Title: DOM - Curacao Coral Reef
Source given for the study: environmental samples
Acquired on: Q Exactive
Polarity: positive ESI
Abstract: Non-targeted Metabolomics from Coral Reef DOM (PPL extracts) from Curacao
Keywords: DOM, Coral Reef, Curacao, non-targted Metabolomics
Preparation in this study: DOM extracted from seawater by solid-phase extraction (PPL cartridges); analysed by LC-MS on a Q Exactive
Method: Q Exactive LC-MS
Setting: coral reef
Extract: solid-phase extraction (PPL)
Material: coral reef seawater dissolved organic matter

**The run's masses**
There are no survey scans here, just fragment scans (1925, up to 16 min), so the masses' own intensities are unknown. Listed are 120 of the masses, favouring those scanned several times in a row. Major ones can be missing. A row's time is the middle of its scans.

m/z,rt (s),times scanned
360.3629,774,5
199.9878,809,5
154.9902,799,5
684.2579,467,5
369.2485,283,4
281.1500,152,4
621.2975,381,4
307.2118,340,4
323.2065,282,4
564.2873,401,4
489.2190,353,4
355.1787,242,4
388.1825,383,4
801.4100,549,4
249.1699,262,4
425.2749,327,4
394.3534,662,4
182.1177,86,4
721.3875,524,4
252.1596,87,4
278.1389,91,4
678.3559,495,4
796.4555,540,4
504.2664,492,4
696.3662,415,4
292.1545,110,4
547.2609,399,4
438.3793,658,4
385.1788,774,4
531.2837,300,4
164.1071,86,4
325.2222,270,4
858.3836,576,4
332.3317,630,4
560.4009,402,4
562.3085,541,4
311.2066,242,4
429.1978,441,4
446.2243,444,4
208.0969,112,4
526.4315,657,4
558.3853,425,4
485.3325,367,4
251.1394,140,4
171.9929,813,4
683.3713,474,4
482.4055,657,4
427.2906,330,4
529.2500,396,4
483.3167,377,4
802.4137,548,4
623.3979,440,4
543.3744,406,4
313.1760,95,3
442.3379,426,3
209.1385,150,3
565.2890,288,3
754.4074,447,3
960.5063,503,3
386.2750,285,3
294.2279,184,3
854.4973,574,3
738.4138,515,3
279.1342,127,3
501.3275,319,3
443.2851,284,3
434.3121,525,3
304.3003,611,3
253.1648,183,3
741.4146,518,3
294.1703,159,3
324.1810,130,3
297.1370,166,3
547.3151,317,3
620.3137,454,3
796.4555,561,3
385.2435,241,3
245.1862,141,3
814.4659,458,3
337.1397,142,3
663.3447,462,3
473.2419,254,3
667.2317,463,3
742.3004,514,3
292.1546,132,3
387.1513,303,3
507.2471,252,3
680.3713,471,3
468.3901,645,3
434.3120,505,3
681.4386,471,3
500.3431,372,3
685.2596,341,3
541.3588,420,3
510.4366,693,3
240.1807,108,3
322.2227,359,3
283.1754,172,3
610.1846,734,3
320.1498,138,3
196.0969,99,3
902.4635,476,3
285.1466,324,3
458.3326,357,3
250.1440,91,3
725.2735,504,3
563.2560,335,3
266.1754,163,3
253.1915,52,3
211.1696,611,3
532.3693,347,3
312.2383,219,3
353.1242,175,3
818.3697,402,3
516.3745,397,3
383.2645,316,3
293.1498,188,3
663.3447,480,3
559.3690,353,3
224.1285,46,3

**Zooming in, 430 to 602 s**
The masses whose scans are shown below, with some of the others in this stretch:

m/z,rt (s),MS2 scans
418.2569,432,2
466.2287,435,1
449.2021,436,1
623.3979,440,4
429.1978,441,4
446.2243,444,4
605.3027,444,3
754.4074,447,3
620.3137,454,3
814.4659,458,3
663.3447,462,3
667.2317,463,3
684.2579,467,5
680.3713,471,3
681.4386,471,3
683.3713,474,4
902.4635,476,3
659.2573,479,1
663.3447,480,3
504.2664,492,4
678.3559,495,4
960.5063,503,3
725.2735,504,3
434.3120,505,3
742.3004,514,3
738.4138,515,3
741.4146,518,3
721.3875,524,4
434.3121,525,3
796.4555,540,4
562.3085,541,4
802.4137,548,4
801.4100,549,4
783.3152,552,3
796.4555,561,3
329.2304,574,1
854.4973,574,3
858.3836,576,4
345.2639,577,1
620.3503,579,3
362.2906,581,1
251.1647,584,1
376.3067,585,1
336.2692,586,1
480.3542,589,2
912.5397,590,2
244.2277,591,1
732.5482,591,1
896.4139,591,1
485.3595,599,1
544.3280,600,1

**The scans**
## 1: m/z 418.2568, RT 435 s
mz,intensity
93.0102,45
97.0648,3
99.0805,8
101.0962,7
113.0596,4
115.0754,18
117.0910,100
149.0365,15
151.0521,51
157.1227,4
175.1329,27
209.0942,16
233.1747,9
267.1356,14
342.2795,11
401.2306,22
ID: Ion formula probably C18H41ClNO7+. Estimated probability 0.55.
Peak formulas, by exact mass: m/z 93.0102 C3H6ClO+; m/z 99.0805 C6H11O+; m/z 101.0962 C6H13O+; m/z 115.0754 C6H11O2+; m/z 117.0910 C6H13O2+; m/z 149.0365 C6H10ClO2+; m/z 151.0521 C6H12ClO2+; m/z 175.1329 C9H19O3+; m/z 209.0942 C9H18ClO3+; m/z 401.2306 C18H38ClO7+ loss of NH3

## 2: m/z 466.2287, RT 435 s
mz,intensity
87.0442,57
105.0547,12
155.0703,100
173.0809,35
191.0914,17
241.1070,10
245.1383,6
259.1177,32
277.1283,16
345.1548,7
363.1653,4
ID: Likely CC(O)CC(=O)OC(C)CC(=O)OC(C)CC(=O)OC(C)CC(=O)OC(C)CC(=O)O (C20H32O11, [M+NH4]+). Estimated probability 0.74.
Ranked candidates for C20H32O11 [M+NH4]+: CC(O)CC(=O)OC(C)CC(=O)OC(C)CC(=O)OC(C)CC(=O)OC(C)CC(=O)O 0.74; other 0.26
Peak formulas, by exact mass: m/z 87.0442 C4H7O2+; m/z 105.0547 C4H9O3+; m/z 155.0703 C8H11O3+; m/z 173.0809 C8H13O4+; m/z 191.0914 C8H15O5+; m/z 241.1070 C12H17O5+; m/z 245.1383 C12H21O5+; m/z 259.1177 C12H19O6+; m/z 277.1283 C12H21O7+; m/z 345.1548 C16H25O8+; m/z 363.1653 C16H27O9+

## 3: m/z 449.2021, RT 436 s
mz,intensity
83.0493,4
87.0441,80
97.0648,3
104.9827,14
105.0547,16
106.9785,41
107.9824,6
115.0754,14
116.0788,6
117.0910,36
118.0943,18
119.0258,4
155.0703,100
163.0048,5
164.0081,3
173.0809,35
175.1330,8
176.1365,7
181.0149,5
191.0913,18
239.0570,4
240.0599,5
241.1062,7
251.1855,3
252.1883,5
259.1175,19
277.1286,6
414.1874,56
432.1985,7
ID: Appears at about the same time as scan 2, and together they fit one molecule, C20H32O11, as [M+NH4]+ there and [M+H]+ here. [M+H]+ of C20H32O11; a weak lead is CC(O)CC(=O)OC(C)CC(=O)OC(C)CC(=O)OC(C)CC(=O)OC(C)CC(=O)O or something close to it. Estimated probability 0.51. Class: Carboxylic acids and derivatives.
Ranked candidates for C20H32O11 [M+H]+: CC(O)CC(=O)OC(C)CC(=O)OC(C)CC(=O)OC(C)CC(=O)OC(C)CC(=O)O 0.18; other 0.82
Peak formulas, by exact mass: m/z 83.0493 C5H7O+; m/z 87.0441 C4H7O2+; m/z 104.9827 C2HO5+; m/z 105.0547 C4H9O3+; m/z 115.0754 C6H11O2+; m/z 117.0910 C6H13O2+; m/z 155.0703 C8H11O3+; m/z 173.0809 C8H13O4+; m/z 175.1330 C9H19O3+; m/z 191.0913 C8H15O5+; m/z 241.1062 C12H17O5+; m/z 259.1175 C12H19O6+; m/z 277.1286 C12H21O7+; m/z 414.1874 C20H30O9+•

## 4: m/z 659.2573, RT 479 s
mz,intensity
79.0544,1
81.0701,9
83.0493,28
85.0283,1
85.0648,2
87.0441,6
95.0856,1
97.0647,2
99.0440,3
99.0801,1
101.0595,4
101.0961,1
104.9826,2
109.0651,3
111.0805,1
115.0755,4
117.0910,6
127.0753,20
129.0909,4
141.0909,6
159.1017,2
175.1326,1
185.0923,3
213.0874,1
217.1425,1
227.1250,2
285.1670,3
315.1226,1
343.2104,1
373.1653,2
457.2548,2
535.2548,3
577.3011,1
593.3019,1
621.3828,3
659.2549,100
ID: Low-mass fragments fit 159.1017 C8H15O3+, 141.0909 C8H13O2+, 129.0909 C7H13O2+, 127.0753 C7H11O2+, 117.0910 C6H13O2+, 115.0755 C6H11O2+, 109.0651 C7H9O+, 101.0595 C5H9O2+, 99.0440 C5H7O2+, 97.0647 C6H9O+, 87.0441 C4H7O2+, 85.0648 C5H9O+, 83.0493 C5H7O+, 81.0701 C6H9+.

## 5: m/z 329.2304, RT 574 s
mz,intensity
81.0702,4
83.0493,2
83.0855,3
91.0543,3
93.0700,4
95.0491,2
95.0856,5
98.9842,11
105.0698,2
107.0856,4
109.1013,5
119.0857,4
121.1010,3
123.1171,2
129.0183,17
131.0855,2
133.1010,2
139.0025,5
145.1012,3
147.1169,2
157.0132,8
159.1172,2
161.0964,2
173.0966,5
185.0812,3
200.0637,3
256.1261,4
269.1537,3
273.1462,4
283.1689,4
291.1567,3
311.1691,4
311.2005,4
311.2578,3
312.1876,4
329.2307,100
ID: Composition C16H34NaO5+; not identified further. Another ion of the same compound would help confirm this.

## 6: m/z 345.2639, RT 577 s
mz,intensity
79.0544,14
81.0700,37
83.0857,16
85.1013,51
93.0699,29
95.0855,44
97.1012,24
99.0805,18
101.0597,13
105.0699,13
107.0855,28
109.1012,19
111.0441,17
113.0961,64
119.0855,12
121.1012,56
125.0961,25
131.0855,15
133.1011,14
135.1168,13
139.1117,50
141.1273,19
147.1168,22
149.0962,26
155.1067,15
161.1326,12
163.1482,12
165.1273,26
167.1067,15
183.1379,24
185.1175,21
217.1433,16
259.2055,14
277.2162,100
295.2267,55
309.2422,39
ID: Tentatively the lipid FA 18:1;O3 methyl ester (C19H36O5, [M+H]+). Estimated probability 0.54.
Peak formulas, by exact mass: m/z 79.0544 C6H7+; m/z 81.0700 C6H9+; m/z 83.0857 C6H11+; m/z 85.1013 C6H13+; m/z 93.0699 C7H9+; m/z 95.0855 C7H11+; m/z 97.1012 C7H13+; m/z 99.0805 C6H11O+; m/z 101.0597 C5H9O2+; m/z 105.0699 C8H9+; m/z 107.0855 C8H11+; m/z 109.1012 C8H13+; m/z 111.0441 C6H7O2+; m/z 113.0961 C7H13O+; m/z 119.0855 C9H11+; m/z 121.1012 C9H13+; m/z 125.0961 C8H13O+; m/z 131.0855 C10H11+; m/z 133.1011 C10H13+; m/z 135.1168 C10H15+; m/z 139.1117 C9H15O+; m/z 141.1273 C9H17O+; m/z 147.1168 C11H15+; m/z 149.0962 C10H13O+; m/z 155.1067 C9H15O2+; m/z 161.1326 C12H17+; m/z 163.1482 C12H19+; m/z 165.1273 C11H17O+; m/z 167.1067 C10H15O2+; m/z 183.1379 C11H19O2+; m/z 185.1175 C10H17O3+; m/z 217.1433 C11H21O4+; m/z 259.2055 C18H27O+; m/z 277.2162 C18H29O2+; m/z 295.2267 C18H31O3+; m/z 309.2422 C19H33O3+ loss of 2 H2O

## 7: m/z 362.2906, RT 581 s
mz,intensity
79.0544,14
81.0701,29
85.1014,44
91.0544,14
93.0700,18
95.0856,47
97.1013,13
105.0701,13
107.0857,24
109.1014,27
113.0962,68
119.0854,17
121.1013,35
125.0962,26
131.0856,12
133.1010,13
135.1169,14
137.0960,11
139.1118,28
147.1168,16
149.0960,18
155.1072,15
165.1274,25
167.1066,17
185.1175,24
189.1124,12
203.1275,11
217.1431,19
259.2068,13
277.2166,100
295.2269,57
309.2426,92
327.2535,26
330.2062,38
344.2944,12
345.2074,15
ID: Elutes with scan 6, and together they fit one molecule, C19H36O5, as [M+H]+ there and [M+NH4]+ here. Tentatively the lipid FA 18:1;O3 methyl ester (C19H36O5, [M+NH4]+). Estimated probability 0.55.
Peak formulas, by exact mass: m/z 79.0544 C6H7+; m/z 81.0701 C6H9+; m/z 85.1014 C6H13+; m/z 91.0544 C7H7+; m/z 93.0700 C7H9+; m/z 95.0856 C7H11+; m/z 97.1013 C7H13+; m/z 105.0701 C8H9+; m/z 107.0857 C8H11+; m/z 109.1014 C8H13+; m/z 113.0962 C7H13O+; m/z 119.0854 C9H11+; m/z 121.1013 C9H13+; m/z 125.0962 C8H13O+; m/z 131.0856 C10H11+; m/z 133.1010 C10H13+; m/z 135.1169 C10H15+; m/z 137.0960 C9H13O+; m/z 139.1118 C9H15O+; m/z 147.1168 C11H15+; m/z 149.0960 C10H13O+; m/z 155.1072 C9H15O2+; m/z 165.1274 C11H17O+; m/z 167.1066 C10H15O2+; m/z 185.1175 C10H17O3+; m/z 189.1124 C9H17O4+; m/z 203.1275 C10H19O4+; m/z 217.1431 C11H21O4+; m/z 277.2166 C18H29O2+; m/z 295.2269 C18H31O3+; m/z 309.2426 C19H33O3+ loss of 2 H2O + NH3; m/z 327.2535 C19H35O4+ loss of H2O + NH3

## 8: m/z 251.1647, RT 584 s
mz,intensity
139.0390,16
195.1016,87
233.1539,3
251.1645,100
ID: Tentatively 3,5-Di-Tert-Butyl-4-Hydroxybenzoic Acid, CC(C)(C)c1cc(C(=O)O)cc(C(C)(C)C)c1O (C15H22O3, [M+H]+). Estimated probability 0.57.
Ranked candidates for C15H22O3 [M+H]+: 3,5-Di-Tert-Butyl-4-Hydroxybenzoic Acid, CC(C)(C)c1cc(C(=O)O)cc(C(C)(C)C)c1O 0.57; other 0.43
Peak formulas, by exact mass: m/z 139.0390 C7H7O3+; m/z 195.1016 C11H15O3+ loss of C4H8; m/z 251.1645 C15H23O3+ precursor

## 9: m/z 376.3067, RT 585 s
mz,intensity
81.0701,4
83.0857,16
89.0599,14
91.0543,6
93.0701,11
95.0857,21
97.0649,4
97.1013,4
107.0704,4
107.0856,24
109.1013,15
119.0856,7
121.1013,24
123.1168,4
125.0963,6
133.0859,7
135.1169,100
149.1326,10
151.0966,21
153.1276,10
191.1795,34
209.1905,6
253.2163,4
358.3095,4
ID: Likely formula C20H38O5 ([M+NH4]+, ion C20H42NO5+). Estimated probability 0.89.
Peak formulas, by exact mass: m/z 81.0701 C6H9+; m/z 83.0857 C6H11+; m/z 91.0543 C7H7+; m/z 93.0701 C7H9+; m/z 95.0857 C7H11+; m/z 97.0649 C6H9O+; m/z 97.1013 C7H13+; m/z 107.0856 C8H11+; m/z 109.1013 C8H13+; m/z 119.0856 C9H11+; m/z 121.1013 C9H13+; m/z 123.1168 C9H15+; m/z 125.0963 C8H13O+; m/z 135.1169 C10H15+; m/z 149.1326 C11H17+; m/z 151.0966 C6H15O4+; m/z 153.1276 C10H17O+; m/z 191.1795 C14H23+

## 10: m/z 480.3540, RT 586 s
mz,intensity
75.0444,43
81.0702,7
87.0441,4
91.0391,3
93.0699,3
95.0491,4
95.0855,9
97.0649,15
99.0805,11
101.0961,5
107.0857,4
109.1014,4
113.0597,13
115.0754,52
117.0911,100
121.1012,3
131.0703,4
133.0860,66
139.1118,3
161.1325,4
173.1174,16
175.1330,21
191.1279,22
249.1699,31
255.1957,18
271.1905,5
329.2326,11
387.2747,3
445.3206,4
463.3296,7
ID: Ion formula probably C24H50NO8+. Estimated probability 0.64.
Peak formulas, by exact mass: m/z 75.0444 C3H7O2+; m/z 81.0702 C6H9+; m/z 95.0855 C7H11+; m/z 97.0649 C6H9O+; m/z 99.0805 C6H11O+; m/z 101.0961 C6H13O+; m/z 113.0597 C6H9O2+; m/z 115.0754 C6H11O2+; m/z 117.0911 C6H13O2+; m/z 131.0703 C6H11O3+; m/z 133.0860 C6H13O3+; m/z 161.1325 C12H17+; m/z 173.1174 C9H17O3+; m/z 175.1330 C9H19O3+; m/z 191.1279 C9H19O4+; m/z 249.1699 C12H25O5+; m/z 255.1957 C15H27O3+

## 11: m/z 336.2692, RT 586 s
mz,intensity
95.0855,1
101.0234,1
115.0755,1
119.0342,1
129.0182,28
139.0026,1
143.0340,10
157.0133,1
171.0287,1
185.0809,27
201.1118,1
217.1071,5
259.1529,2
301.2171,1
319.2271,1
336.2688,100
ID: Low-mass fragments fit 129.0182 C5H5O4+.

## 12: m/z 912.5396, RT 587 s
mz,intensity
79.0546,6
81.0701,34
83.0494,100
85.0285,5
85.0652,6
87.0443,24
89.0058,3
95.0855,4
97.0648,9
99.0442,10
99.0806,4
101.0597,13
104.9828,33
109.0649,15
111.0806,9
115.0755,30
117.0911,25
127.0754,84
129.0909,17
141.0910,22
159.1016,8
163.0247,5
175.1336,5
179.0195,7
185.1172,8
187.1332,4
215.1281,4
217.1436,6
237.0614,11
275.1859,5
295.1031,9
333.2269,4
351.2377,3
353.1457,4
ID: Low-mass fragments fit 159.1016 C8H15O3+, 141.0910 C8H13O2+, 129.0909 C7H13O2+, 127.0754 C7H11O2+, 117.0911 C6H13O2+, 115.0755 C6H11O2+, 111.0806 C7H11O+, 109.0649 C7H9O+, 101.0597 C5H9O2+, 99.0442 C5H7O2+, 97.0648 C6H9O+, 87.0443 C4H7O2+, 85.0652 C5H9O+, 83.0494 C5H7O+, 81.0701 C6H9+, 79.0546 C6H7+.

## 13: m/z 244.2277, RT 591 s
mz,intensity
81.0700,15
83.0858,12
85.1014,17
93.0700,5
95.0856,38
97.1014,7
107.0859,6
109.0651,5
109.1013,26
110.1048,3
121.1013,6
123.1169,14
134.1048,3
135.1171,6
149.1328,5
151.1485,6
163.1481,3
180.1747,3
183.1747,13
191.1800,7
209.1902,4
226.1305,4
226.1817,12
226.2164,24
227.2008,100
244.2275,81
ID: Likely N-lauroylethanolamine, CCCCCCCCCCCC(=O)NCCO or a close isomer (C14H29NO2, [M+H]+). Estimated probability 0.71.
Peak formulas, by exact mass: m/z 81.0700 C6H9+; m/z 83.0858 C6H11+; m/z 85.1014 C6H13+; m/z 93.0700 C7H9+; m/z 95.0856 C7H11+; m/z 97.1014 C7H13+; m/z 107.0859 C8H11+; m/z 109.0651 C7H9O+; m/z 109.1013 C8H13+; m/z 121.1013 C9H13+; m/z 123.1169 C9H15+; m/z 149.1328 C11H17+; m/z 151.1485 C11H19+; m/z 183.1747 C12H23O+ loss of C2H7NO; m/z 191.1800 C14H23+ loss of 2 H2O + NH3; m/z 226.2164 C14H28NO+ loss of H2O; m/z 227.2008 C14H27O2+ loss of NH3; m/z 244.2275 C14H30NO2+ precursor

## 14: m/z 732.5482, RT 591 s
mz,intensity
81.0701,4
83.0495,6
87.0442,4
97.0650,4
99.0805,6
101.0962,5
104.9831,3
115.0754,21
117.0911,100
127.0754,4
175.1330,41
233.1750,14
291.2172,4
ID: Likely PPG (12), CC(O)COC(C)COC(C)COC(C)COC(C)COC(C)COC(C)COC(C)COC(C)COC(C)COC(C)COC(C)CO (C36H74O13, [M+NH4]+). Estimated probability 0.89.
Ranked candidates for C36H74O13 [M+NH4]+: PPG (12), CC(O)COC(C)COC(C)COC(C)COC(C)COC(C)COC(C)COC(C)COC(C)COC(C)COC(C)COC(C)CO 0.89; other 0.11
Peak formulas, by exact mass: m/z 83.0495 C5H7O+; m/z 87.0442 C4H7O2+; m/z 99.0805 C6H11O+; m/z 101.0962 C6H13O+; m/z 115.0754 C6H11O2+; m/z 117.0911 C6H13O2+; m/z 127.0754 C7H11O2+; m/z 175.1330 C9H19O3+; m/z 233.1750 C12H25O4+

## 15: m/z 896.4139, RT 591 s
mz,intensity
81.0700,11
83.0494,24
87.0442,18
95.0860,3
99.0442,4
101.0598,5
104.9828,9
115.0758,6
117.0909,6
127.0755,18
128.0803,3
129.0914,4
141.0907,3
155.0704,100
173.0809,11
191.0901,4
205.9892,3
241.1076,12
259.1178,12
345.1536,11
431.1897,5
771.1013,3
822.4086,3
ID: Tentatively CC(O)CC(=O)OC(C)CC(=O)OC(C)CC(=O)OC(C)CC(=O)OC(C)CC(=O)OC(C)CC(=O)OC(C)CC(=O)OC(C)CC(=O)OC(C)CC(=O)OC(C)CC(=O)O (C40H62O21, [M+NH4]+). A better scan would help confirm this. Estimated probability 0.66.
Ranked candidates for C40H62O21 [M+NH4]+: CC(O)CC(=O)OC(C)CC(=O)OC(C)CC(=O)OC(C)CC(=O)OC(C)CC(=O)OC(C)CC(=O)OC(C)CC(=O)OC(C)CC(=O)OC(C)CC(=O)OC(C)CC(=O)O 0.66; other 0.34
Peak formulas, by exact mass: m/z 81.0700 C6H9+; m/z 83.0494 C5H7O+; m/z 87.0442 C4H7O2+; m/z 99.0442 C5H7O2+; m/z 101.0598 C5H9O2+; m/z 104.9828 C2HO5+; m/z 115.0758 C6H11O2+; m/z 117.0909 C6H13O2+; m/z 127.0755 C7H11O2+; m/z 155.0704 C8H11O3+; m/z 173.0809 C8H13O4+; m/z 241.1076 C12H17O5+; m/z 259.1178 C12H19O6+; m/z 345.1536 C16H25O8+; m/z 431.1897 C20H31O10+

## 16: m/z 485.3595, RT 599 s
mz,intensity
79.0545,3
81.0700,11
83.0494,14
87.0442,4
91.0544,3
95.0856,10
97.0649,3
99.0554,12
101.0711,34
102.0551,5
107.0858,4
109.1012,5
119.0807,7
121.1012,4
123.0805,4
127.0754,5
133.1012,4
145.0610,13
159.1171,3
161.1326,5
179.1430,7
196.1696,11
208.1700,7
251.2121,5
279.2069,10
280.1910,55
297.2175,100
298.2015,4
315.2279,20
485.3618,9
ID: Likely formula C26H48N2O6 ([M+H]+, ion C26H49N2O6+). Estimated probability 0.84.
Peak formulas, by exact mass: m/z 81.0700 C6H9+; m/z 83.0494 C5H7O+; m/z 87.0442 C4H7O2+; m/z 95.0856 C7H11+; m/z 99.0554 C4H7N2O+; m/z 101.0711 C4H9N2O+; m/z 102.0551 C4H8NO2+; m/z 107.0858 C8H11+; m/z 109.1012 C8H13+; m/z 119.0807 C4H11N2O2+; m/z 121.1012 C9H13+; m/z 127.0754 C7H11O2+; m/z 145.0610 C5H9N2O3+; m/z 161.1326 C12H17+; m/z 179.1430 C12H19O+; m/z 196.1696 C12H22NO+; m/z 208.1700 C13H22NO+; m/z 251.2121 C15H27N2O+; m/z 279.2069 C16H27N2O2+; m/z 280.1910 C16H26NO3+; m/z 297.2175 C16H29N2O3+; m/z 298.2015 C16H28NO4+; m/z 315.2279 C16H31N2O4+; m/z 485.3618 C26H49N2O6+ precursor

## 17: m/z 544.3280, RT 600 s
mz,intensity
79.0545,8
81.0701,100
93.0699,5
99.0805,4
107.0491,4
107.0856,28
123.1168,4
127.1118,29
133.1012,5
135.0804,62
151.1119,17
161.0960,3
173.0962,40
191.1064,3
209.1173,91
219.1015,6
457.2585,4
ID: Likely formula C31H42O7 ([M+NH4]+, ion C31H46NO7+). Estimated probability 0.95.
Peak formulas, by exact mass: m/z 79.0545 C6H7+; m/z 81.0701 C6H9+; m/z 93.0699 C7H9+; m/z 99.0805 C6H11O+; m/z 107.0856 C8H11+; m/z 127.1118 C8H15O+; m/z 133.1012 C10H13+; m/z 135.0804 C9H11O+; m/z 151.1119 C10H15O+; m/z 173.0962 C12H13O+; m/z 209.1173 C12H17O3+; m/z 219.1015 C13H15O3+

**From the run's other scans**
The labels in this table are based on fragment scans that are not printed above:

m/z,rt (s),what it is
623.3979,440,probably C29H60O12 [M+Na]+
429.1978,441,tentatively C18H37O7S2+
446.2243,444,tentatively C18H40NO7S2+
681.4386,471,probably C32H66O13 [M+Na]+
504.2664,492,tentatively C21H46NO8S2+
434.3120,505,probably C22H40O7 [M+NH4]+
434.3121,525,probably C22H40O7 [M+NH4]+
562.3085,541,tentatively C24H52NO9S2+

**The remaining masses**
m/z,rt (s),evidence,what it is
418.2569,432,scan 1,tentatively C18H41ClNO7+
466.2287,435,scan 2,"likely CC(O)CC(=O)OC(C)CC(=O)OC(C)CC(=O)OC(C)CC(=O)OC(C)CC(=O)O, C20H32O11 [M+NH4]+"
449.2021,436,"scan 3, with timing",probably [M+H]+ of the molecule that gives 466.2287 (C20H32O11)
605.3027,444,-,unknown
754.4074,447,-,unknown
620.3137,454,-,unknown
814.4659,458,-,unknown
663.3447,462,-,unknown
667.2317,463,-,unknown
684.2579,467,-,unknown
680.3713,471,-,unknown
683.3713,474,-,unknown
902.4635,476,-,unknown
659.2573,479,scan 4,unknown
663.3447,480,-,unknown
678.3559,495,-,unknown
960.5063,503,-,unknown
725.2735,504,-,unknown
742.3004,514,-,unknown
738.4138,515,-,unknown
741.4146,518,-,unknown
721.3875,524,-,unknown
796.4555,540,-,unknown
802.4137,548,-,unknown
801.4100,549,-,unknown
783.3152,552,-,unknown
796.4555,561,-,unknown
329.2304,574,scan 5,probably C16H34NaO5+
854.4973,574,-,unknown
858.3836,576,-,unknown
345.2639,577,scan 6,"tentatively FA 18:1;O3 methyl ester, C19H36O5 [M+H]+"
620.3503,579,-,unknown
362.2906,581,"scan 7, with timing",probably [M+NH4]+ of the molecule that gives 345.2639 (tentatively FA 18:1;O3 methyl ester)
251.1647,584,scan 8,"tentatively 3,5-Di-Tert-Butyl-4-Hydroxybenzoic Acid, C15H22O3 [M+H]+, usually a lab contaminant"
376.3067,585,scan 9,probably C20H38O5 [M+NH4]+
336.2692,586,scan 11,unknown
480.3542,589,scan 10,tentatively C24H50NO8+
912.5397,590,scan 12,unknown
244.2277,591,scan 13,"likely N-lauroylethanolamine or an isomer, C14H29NO2 [M+H]+"
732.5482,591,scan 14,"likely PPG (12), C36H74O13 [M+NH4]+, usually a lab contaminant"
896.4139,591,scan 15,"tentatively CC(O)CC(=O)OC(C)CC(=O)OC(C)CC(=O)OC(C)CC(=O)OC(C)CC(=O)OC(C)CC(=O)OC(C)CC(=O)OC(C)CC(=O)OC(C)CC(=O)OC(C)CC(=O)O, C40H62O21 [M+NH4]+"
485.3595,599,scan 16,probably C26H48N2O6 [M+H]+
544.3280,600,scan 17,probably C31H42O7 [M+NH4]+

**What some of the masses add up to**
- At 435 s, 2 masses probably come from one molecule, likely CC(O)CC(=O)OC(C)CC(=O)OC(C)CC(=O)OC(C)CC(=O)OC(C)CC(=O)O (C20H32O11): 466.2287 [M+NH4]+ and 449.2021 [M+H]+.
- At 577 s, 2 masses probably come from one molecule, tentatively FA 18:1;O3 methyl ester (C19H36O5): 345.2639 [M+H]+ and 362.2906 [M+NH4]+.